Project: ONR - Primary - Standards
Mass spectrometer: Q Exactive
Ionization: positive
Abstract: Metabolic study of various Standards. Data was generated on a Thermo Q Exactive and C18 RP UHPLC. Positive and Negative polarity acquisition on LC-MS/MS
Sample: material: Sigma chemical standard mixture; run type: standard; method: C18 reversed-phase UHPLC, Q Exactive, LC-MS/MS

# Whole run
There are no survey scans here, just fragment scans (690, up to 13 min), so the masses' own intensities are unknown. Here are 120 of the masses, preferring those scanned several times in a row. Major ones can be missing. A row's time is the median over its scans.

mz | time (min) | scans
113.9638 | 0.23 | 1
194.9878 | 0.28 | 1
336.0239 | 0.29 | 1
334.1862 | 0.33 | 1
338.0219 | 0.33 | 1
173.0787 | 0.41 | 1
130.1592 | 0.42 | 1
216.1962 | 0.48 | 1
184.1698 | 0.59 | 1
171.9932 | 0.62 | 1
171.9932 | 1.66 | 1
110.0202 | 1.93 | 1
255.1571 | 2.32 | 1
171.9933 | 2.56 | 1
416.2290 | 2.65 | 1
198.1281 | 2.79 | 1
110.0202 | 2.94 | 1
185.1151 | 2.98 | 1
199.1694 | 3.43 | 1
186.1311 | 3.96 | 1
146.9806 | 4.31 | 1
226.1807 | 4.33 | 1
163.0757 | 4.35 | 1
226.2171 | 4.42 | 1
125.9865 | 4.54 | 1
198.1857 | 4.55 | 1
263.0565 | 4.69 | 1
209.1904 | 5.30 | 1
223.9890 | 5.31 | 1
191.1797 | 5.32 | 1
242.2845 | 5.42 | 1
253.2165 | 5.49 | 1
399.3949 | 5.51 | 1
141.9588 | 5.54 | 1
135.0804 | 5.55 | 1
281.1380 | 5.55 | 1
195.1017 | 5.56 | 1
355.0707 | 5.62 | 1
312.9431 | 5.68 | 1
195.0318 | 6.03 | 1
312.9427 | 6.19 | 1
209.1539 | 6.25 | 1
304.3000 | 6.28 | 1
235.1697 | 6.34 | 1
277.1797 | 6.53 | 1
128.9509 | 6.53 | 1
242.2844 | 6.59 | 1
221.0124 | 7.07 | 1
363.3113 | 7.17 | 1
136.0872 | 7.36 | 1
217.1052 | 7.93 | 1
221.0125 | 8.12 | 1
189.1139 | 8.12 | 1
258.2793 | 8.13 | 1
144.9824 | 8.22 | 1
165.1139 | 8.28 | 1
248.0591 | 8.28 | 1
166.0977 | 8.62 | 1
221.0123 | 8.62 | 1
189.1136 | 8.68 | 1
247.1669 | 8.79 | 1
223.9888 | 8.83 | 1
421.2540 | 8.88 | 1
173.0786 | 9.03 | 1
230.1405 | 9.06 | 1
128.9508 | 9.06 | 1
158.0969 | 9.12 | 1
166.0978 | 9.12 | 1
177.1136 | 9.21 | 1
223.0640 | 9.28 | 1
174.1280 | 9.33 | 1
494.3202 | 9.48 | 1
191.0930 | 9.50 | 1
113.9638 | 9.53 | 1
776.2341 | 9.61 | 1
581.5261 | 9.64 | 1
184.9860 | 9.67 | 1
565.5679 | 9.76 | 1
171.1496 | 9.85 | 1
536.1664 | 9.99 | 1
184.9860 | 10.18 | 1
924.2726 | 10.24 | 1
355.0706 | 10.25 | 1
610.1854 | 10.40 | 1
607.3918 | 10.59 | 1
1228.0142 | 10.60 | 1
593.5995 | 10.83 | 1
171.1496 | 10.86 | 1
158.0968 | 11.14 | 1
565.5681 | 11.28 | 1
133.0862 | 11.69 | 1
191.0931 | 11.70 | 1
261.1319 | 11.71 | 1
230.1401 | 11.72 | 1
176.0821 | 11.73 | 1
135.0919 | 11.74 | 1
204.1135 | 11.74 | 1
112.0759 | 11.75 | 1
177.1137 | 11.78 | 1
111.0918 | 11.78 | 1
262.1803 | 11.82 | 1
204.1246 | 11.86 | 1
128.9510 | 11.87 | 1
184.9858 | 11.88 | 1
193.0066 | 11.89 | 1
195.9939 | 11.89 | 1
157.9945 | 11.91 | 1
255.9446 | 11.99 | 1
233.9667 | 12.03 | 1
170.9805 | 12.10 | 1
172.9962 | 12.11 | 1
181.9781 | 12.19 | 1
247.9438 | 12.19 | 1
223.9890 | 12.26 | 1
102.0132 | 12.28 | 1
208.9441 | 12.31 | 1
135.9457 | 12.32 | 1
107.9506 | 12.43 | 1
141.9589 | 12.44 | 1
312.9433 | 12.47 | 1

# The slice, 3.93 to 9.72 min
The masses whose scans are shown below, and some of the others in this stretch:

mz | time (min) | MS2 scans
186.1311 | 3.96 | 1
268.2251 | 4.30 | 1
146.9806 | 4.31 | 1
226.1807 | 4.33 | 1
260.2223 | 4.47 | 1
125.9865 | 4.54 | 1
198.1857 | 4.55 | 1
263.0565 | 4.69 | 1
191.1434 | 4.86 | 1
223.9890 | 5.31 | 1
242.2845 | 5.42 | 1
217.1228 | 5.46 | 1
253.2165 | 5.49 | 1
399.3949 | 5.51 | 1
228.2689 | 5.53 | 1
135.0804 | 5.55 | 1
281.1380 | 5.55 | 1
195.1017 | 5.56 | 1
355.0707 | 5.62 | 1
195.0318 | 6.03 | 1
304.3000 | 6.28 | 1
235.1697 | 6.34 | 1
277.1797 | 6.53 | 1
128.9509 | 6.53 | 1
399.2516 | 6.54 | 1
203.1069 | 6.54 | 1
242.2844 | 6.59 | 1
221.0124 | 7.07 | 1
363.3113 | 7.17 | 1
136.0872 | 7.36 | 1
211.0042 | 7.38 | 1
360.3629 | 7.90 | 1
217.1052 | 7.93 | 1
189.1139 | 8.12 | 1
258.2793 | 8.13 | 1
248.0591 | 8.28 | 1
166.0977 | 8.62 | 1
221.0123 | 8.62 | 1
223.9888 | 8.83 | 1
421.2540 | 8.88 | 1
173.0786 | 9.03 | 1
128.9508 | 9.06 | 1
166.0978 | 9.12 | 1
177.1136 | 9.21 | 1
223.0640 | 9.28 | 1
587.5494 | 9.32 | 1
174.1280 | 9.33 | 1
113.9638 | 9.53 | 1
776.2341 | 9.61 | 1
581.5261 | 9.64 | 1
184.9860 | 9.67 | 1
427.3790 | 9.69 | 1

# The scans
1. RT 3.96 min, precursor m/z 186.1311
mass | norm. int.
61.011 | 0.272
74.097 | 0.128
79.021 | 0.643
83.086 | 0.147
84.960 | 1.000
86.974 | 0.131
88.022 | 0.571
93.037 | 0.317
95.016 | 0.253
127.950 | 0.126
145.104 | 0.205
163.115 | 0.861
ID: No formula scored well. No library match.

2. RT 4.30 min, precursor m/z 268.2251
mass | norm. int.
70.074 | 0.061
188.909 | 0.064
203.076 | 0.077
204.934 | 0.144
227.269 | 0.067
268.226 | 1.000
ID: Ion formula C14H31NNaO2+; adduct and structure open. This ion alone may not settle the call.

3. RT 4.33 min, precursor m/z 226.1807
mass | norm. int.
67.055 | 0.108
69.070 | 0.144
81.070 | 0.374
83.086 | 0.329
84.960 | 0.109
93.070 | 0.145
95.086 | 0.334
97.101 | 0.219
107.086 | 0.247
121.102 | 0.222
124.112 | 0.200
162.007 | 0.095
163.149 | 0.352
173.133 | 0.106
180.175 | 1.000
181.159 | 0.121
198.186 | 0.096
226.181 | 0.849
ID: Ion formula C13H24NO2+; adduct and structure open. Estimated probability 1.00.
Candidates, with the chance of each: 0.09 13-amino-13-oxotridecanoic acid, NC(=O)CCCCCCCCCCCC(=O)O as [M+H-H2O]+ (in silico); 0.03 azacyclotetradecane-2,14-dione, O=C1CCCCCCCCCCCC(=O)N1 as [M+H]+; 0.03 12-(methylamino)-12-oxododecanoic acid, CNC(=O)CCCCCCCCCCC(=O)O as [M+H-H2O]+; 0.85 something else

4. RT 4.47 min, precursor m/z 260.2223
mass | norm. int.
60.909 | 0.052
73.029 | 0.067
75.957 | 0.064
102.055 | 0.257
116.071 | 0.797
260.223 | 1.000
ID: Ion formula C14H30NO3+; adduct and structure open. Estimated probability 0.96.

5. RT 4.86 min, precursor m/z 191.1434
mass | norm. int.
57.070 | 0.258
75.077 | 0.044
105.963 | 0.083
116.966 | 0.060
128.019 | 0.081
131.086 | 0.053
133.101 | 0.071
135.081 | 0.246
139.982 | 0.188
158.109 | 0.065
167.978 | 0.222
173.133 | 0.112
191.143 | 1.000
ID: Ion formula C13H19O+; adduct and structure open. Estimated probability 0.99.

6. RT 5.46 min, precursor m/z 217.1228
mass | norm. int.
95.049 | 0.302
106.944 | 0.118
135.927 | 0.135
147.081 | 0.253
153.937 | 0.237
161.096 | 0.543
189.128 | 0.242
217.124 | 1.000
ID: Ion formula C14H17O2+; adduct and structure open. Estimated probability 0.99.

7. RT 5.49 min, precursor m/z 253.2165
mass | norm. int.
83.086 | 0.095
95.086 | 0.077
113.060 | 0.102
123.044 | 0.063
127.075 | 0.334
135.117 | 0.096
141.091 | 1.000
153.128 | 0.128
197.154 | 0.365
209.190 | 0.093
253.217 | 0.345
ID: Ion formula C16H29O2+; adduct and structure open. Estimated probability 0.99.

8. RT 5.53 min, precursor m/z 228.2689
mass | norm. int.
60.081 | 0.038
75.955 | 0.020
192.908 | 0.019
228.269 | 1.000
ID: Ion formula C15H34N+; adduct and structure open.

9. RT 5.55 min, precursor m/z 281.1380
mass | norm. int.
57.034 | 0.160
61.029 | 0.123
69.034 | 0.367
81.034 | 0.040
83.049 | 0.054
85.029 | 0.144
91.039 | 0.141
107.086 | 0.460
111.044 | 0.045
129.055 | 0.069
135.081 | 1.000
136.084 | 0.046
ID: Ion formula C15H21O5+; adduct and structure open. Estimated probability 1.00.
Candidates for C15H22O6 [M+H-H2O]+, with the chance of each: 0.27 Cc1ccc(C2OC(CO)C(O)C(C(O)CO)O2)cc1C; 0.09 Cc1ccc(C2OCC(O)C(C(O)C(O)CO)O2)cc1C; 0.07 Cc1ccc(C2OCC(O)C(C(O)C(O)CO)O2)c(C)c1; 0.57 something else

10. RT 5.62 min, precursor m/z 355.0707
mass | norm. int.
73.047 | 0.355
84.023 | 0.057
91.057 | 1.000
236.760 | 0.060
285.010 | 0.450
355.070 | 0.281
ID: Likely siloxane background ion. Estimated probability 0.95.

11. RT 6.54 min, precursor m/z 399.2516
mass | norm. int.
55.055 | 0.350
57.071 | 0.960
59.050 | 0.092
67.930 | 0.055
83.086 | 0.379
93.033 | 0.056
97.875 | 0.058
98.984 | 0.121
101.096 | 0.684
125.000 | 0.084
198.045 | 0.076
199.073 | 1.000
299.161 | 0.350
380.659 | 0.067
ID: C18H39O7P, seen as [M+H]+; assigned to Tri(butoxyethyl)phosphate, CCCCOCCOP(=O)(OCCOCCCC)OCCOCCCC. Estimated probability 0.96. Likely class: Organic phosphoric acids and derivatives.
Candidates for C18H39O7P [M+H]+, with the chance of each: 0.96 Tri(butoxyethyl)phosphate, CCCCOCCOP(=O)(OCCOCCCC)OCCOCCCC; 0.04 something else

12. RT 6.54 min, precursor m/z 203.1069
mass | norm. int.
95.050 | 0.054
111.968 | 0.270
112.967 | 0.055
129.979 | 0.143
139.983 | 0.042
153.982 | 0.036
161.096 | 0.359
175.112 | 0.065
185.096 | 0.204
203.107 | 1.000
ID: Ion formula C13H15O2+; adduct and structure open. Estimated probability 0.99.

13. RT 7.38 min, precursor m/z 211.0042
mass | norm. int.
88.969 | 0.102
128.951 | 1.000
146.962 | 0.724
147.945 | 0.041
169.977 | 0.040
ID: Likely inorganic or metal-containing ion. Estimated probability 0.80.

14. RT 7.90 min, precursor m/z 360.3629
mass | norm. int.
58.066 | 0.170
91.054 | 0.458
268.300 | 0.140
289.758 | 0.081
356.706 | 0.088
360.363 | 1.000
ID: Cetalkonium, CCCCCCCCCCCCCCCC[N+](C)(C)Cc1ccccc1 or a close isomer (C25H46N, [M]+). Estimated probability 0.96. Likely class: Benzene and substituted derivatives.

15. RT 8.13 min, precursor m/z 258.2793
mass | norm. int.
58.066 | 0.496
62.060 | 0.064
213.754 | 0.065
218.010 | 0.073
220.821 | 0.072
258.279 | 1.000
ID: Ion formula C16H36NO+; adduct and structure open. Estimated probability 0.98.

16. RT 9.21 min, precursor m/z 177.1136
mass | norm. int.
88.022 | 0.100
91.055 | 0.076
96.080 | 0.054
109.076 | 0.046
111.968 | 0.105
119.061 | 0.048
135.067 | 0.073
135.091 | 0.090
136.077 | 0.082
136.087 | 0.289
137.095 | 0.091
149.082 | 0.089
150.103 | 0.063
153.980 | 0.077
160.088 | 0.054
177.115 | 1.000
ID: Ion formula C9H13N4+; adduct and structure open. Estimated probability 0.96.

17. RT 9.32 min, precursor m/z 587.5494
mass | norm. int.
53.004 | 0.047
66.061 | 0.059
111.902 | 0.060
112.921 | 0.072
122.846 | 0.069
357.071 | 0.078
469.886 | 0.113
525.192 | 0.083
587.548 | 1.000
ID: Ion formula C36H72N2NaO2+; adduct and structure open. This ion alone may not settle the call.

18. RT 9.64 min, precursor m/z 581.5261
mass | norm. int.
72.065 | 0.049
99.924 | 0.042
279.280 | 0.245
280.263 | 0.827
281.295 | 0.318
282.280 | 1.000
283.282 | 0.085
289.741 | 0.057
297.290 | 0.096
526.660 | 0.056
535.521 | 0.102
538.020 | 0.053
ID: Best ion formula, uncertain: C35H69N2O4+. Estimated probability 0.72.

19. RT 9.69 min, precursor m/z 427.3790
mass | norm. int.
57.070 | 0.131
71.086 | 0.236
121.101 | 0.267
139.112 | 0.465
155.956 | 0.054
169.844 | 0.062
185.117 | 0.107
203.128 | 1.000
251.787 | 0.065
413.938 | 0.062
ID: Ion C26H51O4+, likely [M+H]+ of C26H50O4; structure open. Estimated probability 0.99.

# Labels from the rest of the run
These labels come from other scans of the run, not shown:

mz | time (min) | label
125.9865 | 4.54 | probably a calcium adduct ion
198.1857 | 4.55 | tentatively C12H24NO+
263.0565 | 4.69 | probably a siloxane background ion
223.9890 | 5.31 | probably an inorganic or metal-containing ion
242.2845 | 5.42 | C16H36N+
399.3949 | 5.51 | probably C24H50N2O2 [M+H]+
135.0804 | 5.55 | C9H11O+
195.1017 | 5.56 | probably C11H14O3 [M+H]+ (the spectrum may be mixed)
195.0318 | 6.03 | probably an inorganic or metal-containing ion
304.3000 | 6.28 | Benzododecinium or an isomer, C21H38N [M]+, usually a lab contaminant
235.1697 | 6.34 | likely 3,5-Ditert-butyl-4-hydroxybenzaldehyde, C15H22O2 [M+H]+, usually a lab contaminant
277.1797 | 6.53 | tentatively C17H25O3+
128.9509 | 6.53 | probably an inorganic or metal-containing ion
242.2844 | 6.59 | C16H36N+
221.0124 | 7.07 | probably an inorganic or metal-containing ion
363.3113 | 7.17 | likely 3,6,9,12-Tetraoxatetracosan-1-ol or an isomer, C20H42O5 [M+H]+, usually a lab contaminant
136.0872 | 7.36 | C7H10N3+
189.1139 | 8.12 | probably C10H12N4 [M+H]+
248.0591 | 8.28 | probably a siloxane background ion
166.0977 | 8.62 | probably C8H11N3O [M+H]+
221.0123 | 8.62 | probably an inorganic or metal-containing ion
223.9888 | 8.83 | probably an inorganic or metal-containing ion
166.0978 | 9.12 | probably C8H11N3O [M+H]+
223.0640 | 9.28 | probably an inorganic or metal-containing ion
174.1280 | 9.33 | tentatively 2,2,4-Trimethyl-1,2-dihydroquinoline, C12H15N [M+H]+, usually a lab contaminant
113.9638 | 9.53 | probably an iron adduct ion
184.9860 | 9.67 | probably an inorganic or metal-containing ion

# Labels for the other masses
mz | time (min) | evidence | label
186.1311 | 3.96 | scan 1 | unassigned
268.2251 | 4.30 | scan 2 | probably C14H31NNaO2+
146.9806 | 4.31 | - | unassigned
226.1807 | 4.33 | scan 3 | C13H24NO2+
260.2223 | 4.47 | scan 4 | C14H30NO3+
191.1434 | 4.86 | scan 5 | C13H19O+
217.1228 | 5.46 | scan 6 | C14H17O2+
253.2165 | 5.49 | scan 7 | C16H29O2+
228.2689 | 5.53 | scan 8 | probably C15H34N+
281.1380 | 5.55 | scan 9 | C15H21O5+
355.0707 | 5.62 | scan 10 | probably a siloxane background ion
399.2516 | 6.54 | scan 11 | Tri(butoxyethyl)phosphate, C18H39O7P [M+H]+, usually a lab contaminant
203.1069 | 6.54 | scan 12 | C13H15O2+
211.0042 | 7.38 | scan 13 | probably an inorganic or metal-containing ion
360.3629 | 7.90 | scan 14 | Cetalkonium or an isomer, C25H46N [M]+, usually a lab contaminant
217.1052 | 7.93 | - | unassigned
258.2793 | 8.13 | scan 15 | C16H36NO+
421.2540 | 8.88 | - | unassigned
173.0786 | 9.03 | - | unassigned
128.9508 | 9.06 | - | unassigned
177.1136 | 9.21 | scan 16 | C9H13N4+
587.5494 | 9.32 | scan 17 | probably C36H72N2NaO2+
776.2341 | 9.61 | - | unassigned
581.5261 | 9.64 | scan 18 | tentatively C35H69N2O4+
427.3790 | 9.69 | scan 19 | probably C26H50O4 [M+H]+